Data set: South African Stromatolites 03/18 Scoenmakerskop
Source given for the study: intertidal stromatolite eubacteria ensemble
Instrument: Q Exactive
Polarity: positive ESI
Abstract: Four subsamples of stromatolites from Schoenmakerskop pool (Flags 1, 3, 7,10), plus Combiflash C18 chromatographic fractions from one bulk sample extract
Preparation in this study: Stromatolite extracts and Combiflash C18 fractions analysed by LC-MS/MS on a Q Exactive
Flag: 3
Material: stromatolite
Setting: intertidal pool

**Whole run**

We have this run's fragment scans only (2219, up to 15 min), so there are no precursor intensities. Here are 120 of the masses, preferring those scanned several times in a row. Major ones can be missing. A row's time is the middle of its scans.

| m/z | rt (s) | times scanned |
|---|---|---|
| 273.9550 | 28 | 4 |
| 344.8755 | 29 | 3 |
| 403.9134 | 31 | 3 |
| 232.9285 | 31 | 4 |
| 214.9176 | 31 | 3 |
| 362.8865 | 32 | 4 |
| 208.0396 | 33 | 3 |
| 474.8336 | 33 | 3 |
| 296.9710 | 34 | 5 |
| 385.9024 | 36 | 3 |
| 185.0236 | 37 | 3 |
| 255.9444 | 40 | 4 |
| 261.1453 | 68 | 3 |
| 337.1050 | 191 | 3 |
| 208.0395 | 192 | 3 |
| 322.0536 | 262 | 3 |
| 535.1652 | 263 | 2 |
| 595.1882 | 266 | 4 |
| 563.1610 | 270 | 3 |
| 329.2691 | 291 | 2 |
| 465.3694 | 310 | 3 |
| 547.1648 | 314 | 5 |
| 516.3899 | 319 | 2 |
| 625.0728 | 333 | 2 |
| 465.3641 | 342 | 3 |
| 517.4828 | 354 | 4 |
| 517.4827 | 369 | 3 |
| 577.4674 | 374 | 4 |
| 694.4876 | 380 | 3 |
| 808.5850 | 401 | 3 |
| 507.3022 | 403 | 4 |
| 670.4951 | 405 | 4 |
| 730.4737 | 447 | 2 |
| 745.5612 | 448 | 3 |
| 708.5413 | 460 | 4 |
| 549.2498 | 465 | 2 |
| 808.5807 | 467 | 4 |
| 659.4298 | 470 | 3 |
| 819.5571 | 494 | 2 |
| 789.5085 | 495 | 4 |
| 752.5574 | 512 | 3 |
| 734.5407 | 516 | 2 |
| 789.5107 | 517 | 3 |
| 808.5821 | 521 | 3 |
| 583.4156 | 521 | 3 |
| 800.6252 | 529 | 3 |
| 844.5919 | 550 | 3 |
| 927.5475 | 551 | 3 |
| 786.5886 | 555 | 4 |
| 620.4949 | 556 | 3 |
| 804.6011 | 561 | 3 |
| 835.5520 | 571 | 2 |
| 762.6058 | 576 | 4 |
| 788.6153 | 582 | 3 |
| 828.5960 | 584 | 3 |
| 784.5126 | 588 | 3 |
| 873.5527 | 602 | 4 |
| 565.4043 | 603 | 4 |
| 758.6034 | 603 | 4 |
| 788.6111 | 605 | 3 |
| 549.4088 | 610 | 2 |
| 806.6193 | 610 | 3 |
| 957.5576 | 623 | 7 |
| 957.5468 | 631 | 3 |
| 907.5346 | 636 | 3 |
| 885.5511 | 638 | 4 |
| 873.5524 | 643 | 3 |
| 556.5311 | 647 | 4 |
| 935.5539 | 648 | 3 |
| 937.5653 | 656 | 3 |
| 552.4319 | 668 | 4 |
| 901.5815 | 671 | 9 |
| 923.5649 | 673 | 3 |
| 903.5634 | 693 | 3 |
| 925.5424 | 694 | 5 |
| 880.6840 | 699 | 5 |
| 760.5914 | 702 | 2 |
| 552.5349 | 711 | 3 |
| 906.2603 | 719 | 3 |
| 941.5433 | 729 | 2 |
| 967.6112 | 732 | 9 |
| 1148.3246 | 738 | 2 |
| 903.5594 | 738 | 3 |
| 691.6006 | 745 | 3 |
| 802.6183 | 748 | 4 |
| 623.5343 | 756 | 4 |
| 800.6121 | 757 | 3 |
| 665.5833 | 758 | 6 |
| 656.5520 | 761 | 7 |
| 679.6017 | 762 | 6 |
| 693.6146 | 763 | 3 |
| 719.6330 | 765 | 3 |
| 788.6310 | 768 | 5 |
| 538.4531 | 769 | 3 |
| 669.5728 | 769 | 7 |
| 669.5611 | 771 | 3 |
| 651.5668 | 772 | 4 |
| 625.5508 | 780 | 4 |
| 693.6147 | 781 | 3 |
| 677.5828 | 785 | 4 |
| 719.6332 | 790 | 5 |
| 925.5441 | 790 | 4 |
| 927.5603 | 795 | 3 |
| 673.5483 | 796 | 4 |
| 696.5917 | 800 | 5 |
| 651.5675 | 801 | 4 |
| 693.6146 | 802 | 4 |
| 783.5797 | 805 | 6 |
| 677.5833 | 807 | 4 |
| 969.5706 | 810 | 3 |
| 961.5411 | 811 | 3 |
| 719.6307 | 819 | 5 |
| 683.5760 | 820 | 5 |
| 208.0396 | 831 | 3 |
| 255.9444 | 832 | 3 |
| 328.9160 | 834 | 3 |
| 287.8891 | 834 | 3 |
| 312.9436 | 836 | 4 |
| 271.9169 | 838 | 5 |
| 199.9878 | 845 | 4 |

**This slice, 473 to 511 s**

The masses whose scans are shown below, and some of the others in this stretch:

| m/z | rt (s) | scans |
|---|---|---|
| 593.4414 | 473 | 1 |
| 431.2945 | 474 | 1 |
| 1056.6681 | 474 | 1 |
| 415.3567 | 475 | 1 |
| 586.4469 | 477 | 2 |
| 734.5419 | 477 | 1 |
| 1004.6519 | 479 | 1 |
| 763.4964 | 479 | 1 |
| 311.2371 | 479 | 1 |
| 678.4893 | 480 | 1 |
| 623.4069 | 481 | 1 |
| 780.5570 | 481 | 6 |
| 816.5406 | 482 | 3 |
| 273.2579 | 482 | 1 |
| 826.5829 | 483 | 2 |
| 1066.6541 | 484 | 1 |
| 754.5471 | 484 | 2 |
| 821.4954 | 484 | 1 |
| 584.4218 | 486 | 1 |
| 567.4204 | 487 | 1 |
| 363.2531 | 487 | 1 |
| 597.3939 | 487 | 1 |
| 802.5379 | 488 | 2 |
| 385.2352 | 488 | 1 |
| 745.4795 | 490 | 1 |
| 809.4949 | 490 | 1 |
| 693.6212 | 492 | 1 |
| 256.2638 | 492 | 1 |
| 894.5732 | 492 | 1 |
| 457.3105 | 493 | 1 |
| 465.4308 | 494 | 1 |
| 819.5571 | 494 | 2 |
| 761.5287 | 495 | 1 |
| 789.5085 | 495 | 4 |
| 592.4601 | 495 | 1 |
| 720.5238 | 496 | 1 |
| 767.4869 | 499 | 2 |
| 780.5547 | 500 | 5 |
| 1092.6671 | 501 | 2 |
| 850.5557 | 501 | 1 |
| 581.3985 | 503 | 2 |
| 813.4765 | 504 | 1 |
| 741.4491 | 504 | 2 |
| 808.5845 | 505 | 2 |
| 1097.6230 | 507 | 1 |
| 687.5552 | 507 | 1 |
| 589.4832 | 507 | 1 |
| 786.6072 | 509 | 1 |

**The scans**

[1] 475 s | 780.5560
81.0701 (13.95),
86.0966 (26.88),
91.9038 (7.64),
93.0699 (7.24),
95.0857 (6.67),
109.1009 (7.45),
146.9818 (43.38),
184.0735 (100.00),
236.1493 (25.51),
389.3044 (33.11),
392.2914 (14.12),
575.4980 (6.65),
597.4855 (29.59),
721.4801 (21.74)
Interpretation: Likely the lipid PC 36:5 (C44H78NO8P, [M+H]+).
Peaks: 81.0701 = C6H9+; 86.0966 = C5H12N+; 93.0699 = C7H9+; 95.0857 = C7H11+; 109.1009 = C8H13+; 184.0735 = C5H15NO4P+; 236.1493 = C10H22NO5+; 389.3044 = C25H41O3+; 392.2914 = C20H43NO4P+; 721.4801 = C41H70O8P+ (C3H9N lost)

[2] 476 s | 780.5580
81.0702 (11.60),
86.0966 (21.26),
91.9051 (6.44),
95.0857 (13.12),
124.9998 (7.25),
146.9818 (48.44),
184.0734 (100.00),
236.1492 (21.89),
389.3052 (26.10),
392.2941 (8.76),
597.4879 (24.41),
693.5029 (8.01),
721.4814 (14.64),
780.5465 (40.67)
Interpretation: Likely the lipid PC 36:5 (C44H78NO8P, [M+H]+).
Peaks: 81.0702 = C6H9+; 86.0966 = C5H12N+; 95.0857 = C7H11+; 124.9998 = C2H6O4P+; 184.0734 = C5H15NO4P+; 236.1492 = C10H22NO5+; 389.3052 = C25H41O3+; 721.4814 = C41H70O8P+ (C3H9N lost); 780.5465 = C44H79NO8P+ precursor

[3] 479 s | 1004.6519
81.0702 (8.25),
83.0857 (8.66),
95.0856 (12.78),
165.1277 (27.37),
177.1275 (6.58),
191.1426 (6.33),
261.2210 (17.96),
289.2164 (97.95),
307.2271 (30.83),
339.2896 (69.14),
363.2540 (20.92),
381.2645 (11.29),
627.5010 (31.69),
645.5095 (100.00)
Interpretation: By mass alone: 165.1277 C11H17O+, 95.0856 C7H11+, 83.0857 C6H11+, 81.0702 C6H9+. No confident formula. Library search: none.

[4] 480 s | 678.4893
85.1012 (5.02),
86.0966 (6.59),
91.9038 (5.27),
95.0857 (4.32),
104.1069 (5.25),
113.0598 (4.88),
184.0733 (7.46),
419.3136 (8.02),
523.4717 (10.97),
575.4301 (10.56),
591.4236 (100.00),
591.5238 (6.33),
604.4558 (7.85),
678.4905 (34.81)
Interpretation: By mass alone: 104.1069 C5H14NO+, 86.0966 C5H12N+, 85.1012 C6H13+. No confident formula. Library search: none.

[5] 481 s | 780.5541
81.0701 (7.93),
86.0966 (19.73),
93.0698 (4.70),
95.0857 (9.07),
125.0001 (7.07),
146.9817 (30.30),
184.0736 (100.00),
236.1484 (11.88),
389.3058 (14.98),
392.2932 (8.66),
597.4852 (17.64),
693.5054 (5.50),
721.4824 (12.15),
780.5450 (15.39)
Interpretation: Likely the lipid PC 36:5 (C44H78NO8P, [M+H]+).
Peaks: 81.0701 = C6H9+; 86.0966 = C5H12N+; 93.0698 = C7H9+; 95.0857 = C7H11+; 125.0001 = C2H6O4P+; 184.0736 = C5H15NO4P+; 236.1484 = C10H22NO5+; 389.3058 = C25H41O3+; 721.4824 = C41H70O8P+ (C3H9N lost)

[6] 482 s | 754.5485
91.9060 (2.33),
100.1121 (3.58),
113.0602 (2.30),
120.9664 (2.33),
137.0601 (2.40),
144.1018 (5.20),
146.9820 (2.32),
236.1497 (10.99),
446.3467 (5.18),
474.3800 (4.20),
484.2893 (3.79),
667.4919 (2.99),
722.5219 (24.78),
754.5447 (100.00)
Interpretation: Mass differences fit CH4O to 722.5219. Tentative formulas, best first: C42H76NO10+ 0.66. The first would be C42H75NO10 as [M+H]+. Under C42H76NO10+: peaks explained: 722.5219 C41H72NO9+, 484.2893 C25H42NO8+, 474.3800 C26H52NO6+, 446.3467 C24H48NO6+, 236.1497 C10H22NO5+, 144.1018 C7H14NO2+, 137.0601 C8H9O2+, 113.0602 C6H9O2+, 100.1121 C6H14N+. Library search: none.

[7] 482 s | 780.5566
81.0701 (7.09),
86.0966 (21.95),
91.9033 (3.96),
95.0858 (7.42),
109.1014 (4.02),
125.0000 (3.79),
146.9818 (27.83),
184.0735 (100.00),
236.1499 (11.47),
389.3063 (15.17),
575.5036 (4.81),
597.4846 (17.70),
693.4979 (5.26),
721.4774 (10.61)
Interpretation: Likely the lipid PC 36:5 (C44H78NO8P, [M+H]+).
Peaks: 81.0701 = C6H9+; 86.0966 = C5H12N+; 95.0858 = C7H11+; 109.1014 = C8H13+; 184.0735 = C5H15NO4P+; 236.1499 = C10H22NO5+; 389.3063 = C25H41O3+; 575.5036 = C37H67O4+; 597.4846 = C32H70O7P+; 721.4774 = C41H70O8P+ (C3H9N lost)

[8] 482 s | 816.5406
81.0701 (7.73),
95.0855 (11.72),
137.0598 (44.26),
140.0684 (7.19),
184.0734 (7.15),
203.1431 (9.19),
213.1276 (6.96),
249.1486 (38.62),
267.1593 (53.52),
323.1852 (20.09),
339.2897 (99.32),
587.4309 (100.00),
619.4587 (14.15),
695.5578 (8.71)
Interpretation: By mass alone: 95.0855 C7H11+, 81.0701 C6H9+. No confident formula. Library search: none.

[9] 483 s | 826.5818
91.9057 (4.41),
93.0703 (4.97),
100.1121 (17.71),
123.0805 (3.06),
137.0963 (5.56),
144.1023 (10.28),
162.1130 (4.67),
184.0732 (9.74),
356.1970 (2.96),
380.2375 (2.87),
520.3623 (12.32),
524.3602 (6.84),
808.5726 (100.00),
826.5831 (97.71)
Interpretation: Mass differences fit H2O to 808.5726. By mass alone: 144.1023 C7H14NO2+, 137.0963 C9H13O+, 100.1121 C6H14N+. No confident formula. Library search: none.

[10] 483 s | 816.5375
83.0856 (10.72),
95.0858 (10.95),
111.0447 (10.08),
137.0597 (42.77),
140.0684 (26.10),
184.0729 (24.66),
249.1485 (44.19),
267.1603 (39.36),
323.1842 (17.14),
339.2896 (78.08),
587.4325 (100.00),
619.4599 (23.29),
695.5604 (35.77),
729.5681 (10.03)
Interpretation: By mass alone: 111.0447 C6H7O2+, 95.0858 C7H11+, 83.0856 C6H11+. No confident formula. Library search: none.

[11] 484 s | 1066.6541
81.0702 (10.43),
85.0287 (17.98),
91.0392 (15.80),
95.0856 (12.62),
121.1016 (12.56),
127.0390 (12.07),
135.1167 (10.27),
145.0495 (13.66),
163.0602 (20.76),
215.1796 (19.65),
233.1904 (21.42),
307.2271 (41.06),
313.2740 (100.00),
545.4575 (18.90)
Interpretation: By mass alone: 135.1167 C10H15+, 121.1016 C9H13+, 95.0856 C7H11+, 91.0392 C3H7O3+, 85.0287 C4H5O2+, 81.0702 C6H9+. No confident formula. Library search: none.

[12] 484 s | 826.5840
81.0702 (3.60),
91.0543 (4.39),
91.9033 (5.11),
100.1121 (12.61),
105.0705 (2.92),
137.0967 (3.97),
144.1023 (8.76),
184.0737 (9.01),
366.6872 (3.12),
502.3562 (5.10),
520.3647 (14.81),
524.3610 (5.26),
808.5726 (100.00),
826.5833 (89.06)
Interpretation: Mass differences fit H2O to 808.5726. By mass alone: 144.1023 C7H14NO2+, 100.1121 C6H14N+. No confident formula. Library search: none.

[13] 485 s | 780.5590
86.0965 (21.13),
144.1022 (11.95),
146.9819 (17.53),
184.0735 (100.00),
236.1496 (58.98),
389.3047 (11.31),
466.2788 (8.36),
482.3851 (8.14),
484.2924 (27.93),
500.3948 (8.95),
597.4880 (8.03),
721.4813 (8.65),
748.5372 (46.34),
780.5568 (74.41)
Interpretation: Best ion formula, uncertain: C44H79NO8P+. A better scan would help confirm this.
Peaks: 86.0965 = C5H12N+; 144.1022 = C7H14NO2+; 184.0735 = C5H15NO4P+; 236.1496 = C10H22NO5+; 389.3047 = C25H41O3+; 482.3851 = C28H52NO5+; 721.4813 = C41H70O8P+ (C3H9N lost); 780.5568 = C44H79NO8P+ precursor

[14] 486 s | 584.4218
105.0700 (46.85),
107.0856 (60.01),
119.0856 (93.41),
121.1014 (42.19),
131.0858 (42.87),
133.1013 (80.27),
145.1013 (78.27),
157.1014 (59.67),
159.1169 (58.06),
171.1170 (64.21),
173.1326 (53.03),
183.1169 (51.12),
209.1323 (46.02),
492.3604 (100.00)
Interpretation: Best ion formula, uncertain: C40H55O3+. The selected precursor is its M+1 isotope peak.

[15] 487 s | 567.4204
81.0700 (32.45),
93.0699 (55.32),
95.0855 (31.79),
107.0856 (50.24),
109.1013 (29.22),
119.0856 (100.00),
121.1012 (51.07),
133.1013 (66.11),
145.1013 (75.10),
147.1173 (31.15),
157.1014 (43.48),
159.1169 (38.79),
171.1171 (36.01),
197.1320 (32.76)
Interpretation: Ion formula C40H55O2+; adduct and structure open. Class: Prenol lipids.
Peaks: 81.0700 = C6H9+; 93.0699 = C7H9+; 95.0855 = C7H11+; 107.0856 = C8H11+; 109.1013 = C8H13+; 119.0856 = C9H11+; 121.1012 = C9H13+; 133.1013 = C10H13+; 145.1013 = C11H13+; 147.1173 = C11H15+; 157.1014 = C12H13+; 159.1169 = C12H15+; 171.1171 = C13H15+; 197.1320 = C15H17+

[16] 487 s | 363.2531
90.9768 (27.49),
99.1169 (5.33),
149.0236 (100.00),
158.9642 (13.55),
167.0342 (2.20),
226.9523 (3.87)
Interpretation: Tentatively Diheptyl phthalate, CCCCCCCOC(=O)c1ccccc1C(=O)OCCCCCCC or a related isomer (C22H34O4, [M+H]+). Class: Benzene and substituted derivatives.
Peaks: 99.1169 = C7H15+; 149.0236 = C8H5O3+

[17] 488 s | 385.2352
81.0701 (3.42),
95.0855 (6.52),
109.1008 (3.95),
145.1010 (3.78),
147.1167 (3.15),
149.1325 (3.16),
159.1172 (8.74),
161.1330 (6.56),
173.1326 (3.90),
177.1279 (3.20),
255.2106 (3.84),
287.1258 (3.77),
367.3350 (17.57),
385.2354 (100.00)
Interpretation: Comes out with scan 16, and the two masses fit one molecule, C22H34O4, as [M+H]+ there and [M+Na]+ here. So this ion is probably C22H34NaO4+.
Peaks: 81.0701 = C6H9+; 95.0855 = C7H11+; 109.1008 = C8H13+; 145.1010 = C11H13+; 147.1167 = C11H15+; 149.1325 = C11H17+; 159.1172 = C12H15+; 161.1330 = C12H17+; 173.1326 = C13H17+; 177.1279 = C12H17O+; 255.2106 = C19H27+; 287.1258 = C15H20NaO4+ (C7H14 lost); 385.2354 = C22H34NaO4+ precursor

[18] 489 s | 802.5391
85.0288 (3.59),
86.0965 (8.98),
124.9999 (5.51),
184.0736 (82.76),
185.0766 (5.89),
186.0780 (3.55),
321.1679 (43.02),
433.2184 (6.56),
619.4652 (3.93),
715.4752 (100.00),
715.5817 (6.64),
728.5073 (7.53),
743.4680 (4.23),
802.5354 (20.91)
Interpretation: Best ion formula, uncertain: C44H78NNaO8P+. Another ion of the same compound would help confirm this.
Peaks: 86.0965 = C5H12N+; 321.1679 = C16H26NaO5+; 802.5354 = C44H78NNaO8P+ precursor

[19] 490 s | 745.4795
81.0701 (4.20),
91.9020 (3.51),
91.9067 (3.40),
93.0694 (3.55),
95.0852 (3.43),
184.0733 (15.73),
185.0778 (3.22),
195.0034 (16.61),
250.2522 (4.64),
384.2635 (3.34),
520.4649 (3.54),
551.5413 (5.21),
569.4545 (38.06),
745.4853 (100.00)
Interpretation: By mass alone: 95.0852 C7H11+, 93.0694 C7H9+, 81.0701 C6H9+. No confident formula. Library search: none.

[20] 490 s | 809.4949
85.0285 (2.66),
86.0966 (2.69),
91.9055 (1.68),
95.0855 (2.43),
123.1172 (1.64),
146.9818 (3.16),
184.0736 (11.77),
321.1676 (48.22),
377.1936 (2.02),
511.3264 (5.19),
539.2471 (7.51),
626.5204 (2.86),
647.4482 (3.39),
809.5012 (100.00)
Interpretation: By mass alone: 95.0855 C7H11+, 86.0966 C5H12N+, 85.0285 C4H5O2+. No confident formula. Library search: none.

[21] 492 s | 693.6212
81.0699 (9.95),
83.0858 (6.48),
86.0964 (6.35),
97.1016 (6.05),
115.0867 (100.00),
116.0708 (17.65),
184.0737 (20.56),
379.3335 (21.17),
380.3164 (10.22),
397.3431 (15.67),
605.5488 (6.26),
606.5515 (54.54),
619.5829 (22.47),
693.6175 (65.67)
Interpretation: By mass alone: 116.0708 C5H10NO2+, 115.0867 C5H11N2O+, 97.1016 C7H13+, 86.0964 C5H12N+, 83.0858 C6H11+, 81.0699 C6H9+. No confident formula. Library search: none.

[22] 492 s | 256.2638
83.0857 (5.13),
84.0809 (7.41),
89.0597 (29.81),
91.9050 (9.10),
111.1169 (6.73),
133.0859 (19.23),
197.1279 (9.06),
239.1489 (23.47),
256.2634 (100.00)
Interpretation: Best ion formula, uncertain: C16H34NO+.

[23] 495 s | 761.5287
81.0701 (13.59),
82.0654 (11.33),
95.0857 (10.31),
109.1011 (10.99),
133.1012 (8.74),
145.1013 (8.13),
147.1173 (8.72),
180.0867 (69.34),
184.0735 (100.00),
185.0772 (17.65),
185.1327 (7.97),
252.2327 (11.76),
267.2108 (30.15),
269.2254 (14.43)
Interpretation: By mass alone: 147.1173 C11H15+, 145.1013 C11H13+, 133.1012 C10H13+, 109.1011 C8H13+, 95.0857 C7H11+, 82.0654 C5H8N+, 81.0701 C6H9+. No confident formula. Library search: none.

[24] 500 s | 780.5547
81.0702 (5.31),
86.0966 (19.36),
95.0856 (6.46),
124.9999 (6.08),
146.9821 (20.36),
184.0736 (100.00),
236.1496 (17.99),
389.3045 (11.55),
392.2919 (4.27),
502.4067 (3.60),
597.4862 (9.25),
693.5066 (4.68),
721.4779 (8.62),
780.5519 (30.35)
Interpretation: Likely the lipid PC 36:5 (C44H78NO8P, [M+H]+).
Peaks: 81.0702 = C6H9+; 86.0966 = C5H12N+; 95.0856 = C7H11+; 124.9999 = C2H6O4P+; 184.0736 = C5H15NO4P+; 236.1496 = C10H22NO5+; 389.3045 = C25H41O3+; 392.2919 = C20H43NO4P+; 721.4779 = C41H70O8P+ (C3H9N lost); 780.5519 = C44H79NO8P+ precursor

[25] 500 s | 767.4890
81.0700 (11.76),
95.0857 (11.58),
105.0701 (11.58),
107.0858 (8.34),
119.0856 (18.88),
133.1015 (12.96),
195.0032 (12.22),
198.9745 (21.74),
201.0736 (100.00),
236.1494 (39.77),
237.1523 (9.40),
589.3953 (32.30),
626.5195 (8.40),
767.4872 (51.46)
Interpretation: Ion C47H68NaO7+, likely [M+Na]+ of C47H68O7; structure open. Class: Prenol lipids. A better scan would help confirm this.
Peaks: 81.0700 = C6H9+; 95.0857 = C7H11+; 105.0701 = C8H9+; 107.0858 = C8H11+; 119.0856 = C9H11+; 133.1015 = C10H13+; 201.0736 = C7H14NaO5+; 767.4872 = C47H68NaO7+ precursor

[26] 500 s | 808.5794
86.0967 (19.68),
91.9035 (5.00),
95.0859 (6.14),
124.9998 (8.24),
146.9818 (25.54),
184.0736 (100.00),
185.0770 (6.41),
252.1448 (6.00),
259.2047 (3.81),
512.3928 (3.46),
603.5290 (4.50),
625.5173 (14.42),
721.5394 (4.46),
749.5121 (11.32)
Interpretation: Best ion formula, uncertain: C44H84NNaO8P+. Class: Glycerophospholipids. A better scan would help confirm this.
Peaks: 86.0967 = C5H12N+; 95.0859 = C7H11+; 146.9818 = C2H5NaO4P+; 749.5121 = C41H75NaO8P+ (C3H9N lost)

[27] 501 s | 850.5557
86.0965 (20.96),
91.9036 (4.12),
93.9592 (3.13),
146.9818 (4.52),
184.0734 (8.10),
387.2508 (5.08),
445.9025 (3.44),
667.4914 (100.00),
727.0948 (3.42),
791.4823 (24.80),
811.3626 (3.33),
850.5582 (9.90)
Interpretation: Best ion formula, uncertain: C45H82NNaO10P+.
Peaks: 86.0965 = C5H12N+; 146.9818 = C2H5NaO4P+; 791.4823 = C42H73NaO10P+ (C3H9N lost); 850.5582 = C45H82NNaO10P+ precursor

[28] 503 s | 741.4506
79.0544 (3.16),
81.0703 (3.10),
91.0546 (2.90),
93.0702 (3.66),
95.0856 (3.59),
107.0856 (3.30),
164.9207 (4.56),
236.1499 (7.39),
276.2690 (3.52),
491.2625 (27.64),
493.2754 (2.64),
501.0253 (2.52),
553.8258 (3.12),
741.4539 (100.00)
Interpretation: By mass alone: 107.0856 C8H11+, 95.0856 C7H11+, 93.0702 C7H9+, 91.0546 C7H7+, 81.0703 C6H9+, 79.0544 C6H7+. No confident formula. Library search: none.

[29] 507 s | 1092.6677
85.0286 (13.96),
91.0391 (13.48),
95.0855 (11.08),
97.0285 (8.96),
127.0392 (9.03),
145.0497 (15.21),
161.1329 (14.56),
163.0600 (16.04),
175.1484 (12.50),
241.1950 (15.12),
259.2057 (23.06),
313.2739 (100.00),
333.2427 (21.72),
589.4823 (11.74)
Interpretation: By mass alone: 161.1329 C12H17+, 127.0392 C6H7O3+, 97.0285 C5H5O2+, 95.0855 C7H11+, 91.0391 C3H7O3+, 85.0286 C4H5O2+. No confident formula. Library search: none.

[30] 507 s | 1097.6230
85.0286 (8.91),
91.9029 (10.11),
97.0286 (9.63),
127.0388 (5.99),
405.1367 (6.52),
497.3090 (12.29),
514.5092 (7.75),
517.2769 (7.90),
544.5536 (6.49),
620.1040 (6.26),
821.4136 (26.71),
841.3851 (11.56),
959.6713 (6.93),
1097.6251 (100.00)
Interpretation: By mass alone: 97.0286 C5H5O2+, 85.0286 C4H5O2+. No confident formula. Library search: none.

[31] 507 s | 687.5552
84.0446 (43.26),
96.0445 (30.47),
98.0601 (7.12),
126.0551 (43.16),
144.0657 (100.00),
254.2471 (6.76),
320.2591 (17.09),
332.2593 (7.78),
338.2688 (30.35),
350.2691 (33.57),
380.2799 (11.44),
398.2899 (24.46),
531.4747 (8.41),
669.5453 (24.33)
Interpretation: Ion C38H75N2O8+, likely [M+H]+ of C38H74N2O8; structure open.
Peaks: 84.0446 = C4H6NO+; 96.0445 = C5H6NO+; 98.0601 = C5H8NO+; 126.0551 = C6H8NO2+; 144.0657 = C6H10NO3+; 254.2471 = C16H32NO+; 320.2591 = C20H34NO2+; 332.2593 = C21H34NO2+; 338.2688 = C20H36NO3+; 350.2691 = C21H36NO3+; 398.2899 = C22H40NO5+; 531.4747 = C30H63N2O5+; 669.5453 = C38H73N2O7+ (H2O lost)
Candidates for C38H74N2O8 [M+H]+, with the chance of each: CC(C)CCCCCCCCCCC(O)CC(=O)NC1C(O)OC(CO)C(O)C1NC(=O)CC(O)CCCCCCCCCCC(C)C (in silico) (6%); CCCCCCCCCCCCCC(O)CC(=O)NC1C(O)OC(CO)C(O)C1NC(=O)CC(O)CCCCCCCCCCCCC (in silico) (5%); none of these (89%)

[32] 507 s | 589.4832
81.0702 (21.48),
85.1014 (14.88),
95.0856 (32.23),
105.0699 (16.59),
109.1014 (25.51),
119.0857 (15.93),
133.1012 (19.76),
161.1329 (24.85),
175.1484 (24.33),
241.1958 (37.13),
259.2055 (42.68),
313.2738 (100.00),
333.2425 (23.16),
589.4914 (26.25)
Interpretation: Ion C37H65O5+, likely [M+H]+ of C37H64O5; structure open. Class: Glycerolipids.
Peaks: 81.0702 = C6H9+; 85.1014 = C6H13+; 95.0856 = C7H11+; 105.0699 = C8H9+; 109.1014 = C8H13+; 119.0857 = C9H11+; 133.1012 = C10H13+; 161.1329 = C12H17+; 175.1484 = C13H19+; 241.1958 = C18H25+; 259.2055 = C18H27O+; 313.2738 = C19H37O3+; 333.2425 = C21H33O3+

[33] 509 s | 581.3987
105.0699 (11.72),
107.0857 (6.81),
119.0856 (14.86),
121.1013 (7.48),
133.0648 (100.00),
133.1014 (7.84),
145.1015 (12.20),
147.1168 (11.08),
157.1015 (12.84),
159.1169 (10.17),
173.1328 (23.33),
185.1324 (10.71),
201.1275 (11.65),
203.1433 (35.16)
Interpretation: Ion formula C40H53O3+; adduct and structure open. Class: Prenol lipids.
Peaks: 105.0699 = C8H9+; 107.0857 = C8H11+; 119.0856 = C9H11+; 121.1013 = C9H13+; 133.0648 = C9H9O+; 133.1014 = C10H13+; 145.1015 = C11H13+; 147.1168 = C11H15+; 157.1015 = C12H13+; 159.1169 = C12H15+; 173.1328 = C13H17+; 185.1324 = C14H17+; 201.1275 = C14H17O+; 203.1433 = C14H19O+

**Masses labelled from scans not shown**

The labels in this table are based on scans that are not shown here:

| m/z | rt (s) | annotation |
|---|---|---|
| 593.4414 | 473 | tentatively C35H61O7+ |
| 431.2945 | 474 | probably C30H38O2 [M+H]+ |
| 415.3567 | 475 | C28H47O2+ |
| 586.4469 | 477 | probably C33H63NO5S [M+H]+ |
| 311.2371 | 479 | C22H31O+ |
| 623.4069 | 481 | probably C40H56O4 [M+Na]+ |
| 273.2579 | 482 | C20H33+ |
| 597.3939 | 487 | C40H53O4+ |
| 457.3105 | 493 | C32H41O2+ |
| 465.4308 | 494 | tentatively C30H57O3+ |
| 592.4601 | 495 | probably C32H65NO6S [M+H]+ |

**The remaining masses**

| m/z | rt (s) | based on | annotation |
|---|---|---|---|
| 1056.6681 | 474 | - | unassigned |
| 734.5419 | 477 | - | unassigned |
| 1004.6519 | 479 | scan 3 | unassigned |
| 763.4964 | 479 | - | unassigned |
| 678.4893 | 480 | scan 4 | unassigned |
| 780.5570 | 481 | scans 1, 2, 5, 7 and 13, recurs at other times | likely PC 36:5, C44H78NO8P [M+H]+ (perhaps background, or a peak's tail) |
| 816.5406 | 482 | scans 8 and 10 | unassigned |
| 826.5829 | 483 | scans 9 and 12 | unassigned |
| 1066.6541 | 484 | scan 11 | unassigned |
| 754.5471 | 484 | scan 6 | unassigned |
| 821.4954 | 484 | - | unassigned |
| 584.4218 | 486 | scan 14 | perhaps an isotope peak of C40H55O3+ |
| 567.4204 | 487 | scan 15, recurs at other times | C40H55O2+ (perhaps background, or a peak's tail) |
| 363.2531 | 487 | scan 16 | tentatively Diheptyl phthalate or an isomer, C22H34O4 [M+H]+, usually a lab contaminant |
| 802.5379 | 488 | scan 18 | tentatively C44H78NNaO8P+ |
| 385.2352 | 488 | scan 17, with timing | probably [M+Na]+ of the molecule that gives 363.2531 (tentatively Diheptyl phthalate or an isomer), usually a lab contaminant |
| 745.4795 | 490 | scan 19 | unassigned |
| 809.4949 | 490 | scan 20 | unassigned |
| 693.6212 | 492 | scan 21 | unassigned |
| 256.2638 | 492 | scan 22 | tentatively C16H34NO+ |
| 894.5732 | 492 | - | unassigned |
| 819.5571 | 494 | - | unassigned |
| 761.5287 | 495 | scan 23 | unassigned |
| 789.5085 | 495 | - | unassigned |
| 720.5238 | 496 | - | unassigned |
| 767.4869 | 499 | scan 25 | probably C47H68O7 [M+Na]+ |
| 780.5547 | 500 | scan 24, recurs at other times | likely PC 36:5, C44H78NO8P [M+H]+ (perhaps background, or a peak's tail) |
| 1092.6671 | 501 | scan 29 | unassigned |
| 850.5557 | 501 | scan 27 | tentatively C45H82NNaO10P+ |
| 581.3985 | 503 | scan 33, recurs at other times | C40H53O3+ (perhaps background, or a peak's tail) |
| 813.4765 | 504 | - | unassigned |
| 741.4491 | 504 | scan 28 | unassigned |
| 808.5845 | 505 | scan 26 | tentatively C44H84NNaO8P+ |
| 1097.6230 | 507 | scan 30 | unassigned |
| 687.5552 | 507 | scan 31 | probably C38H74N2O8 [M+H]+ |
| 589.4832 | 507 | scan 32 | probably C37H64O5 [M+H]+ |
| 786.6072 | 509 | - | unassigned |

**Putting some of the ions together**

- At 487 s, 2 masses probably come from one molecule, tentatively Diheptyl phthalate or an isomer (C22H34O4), usually a lab contaminant: 363.2531 [M+H]+ and 385.2352 [M+Na]+.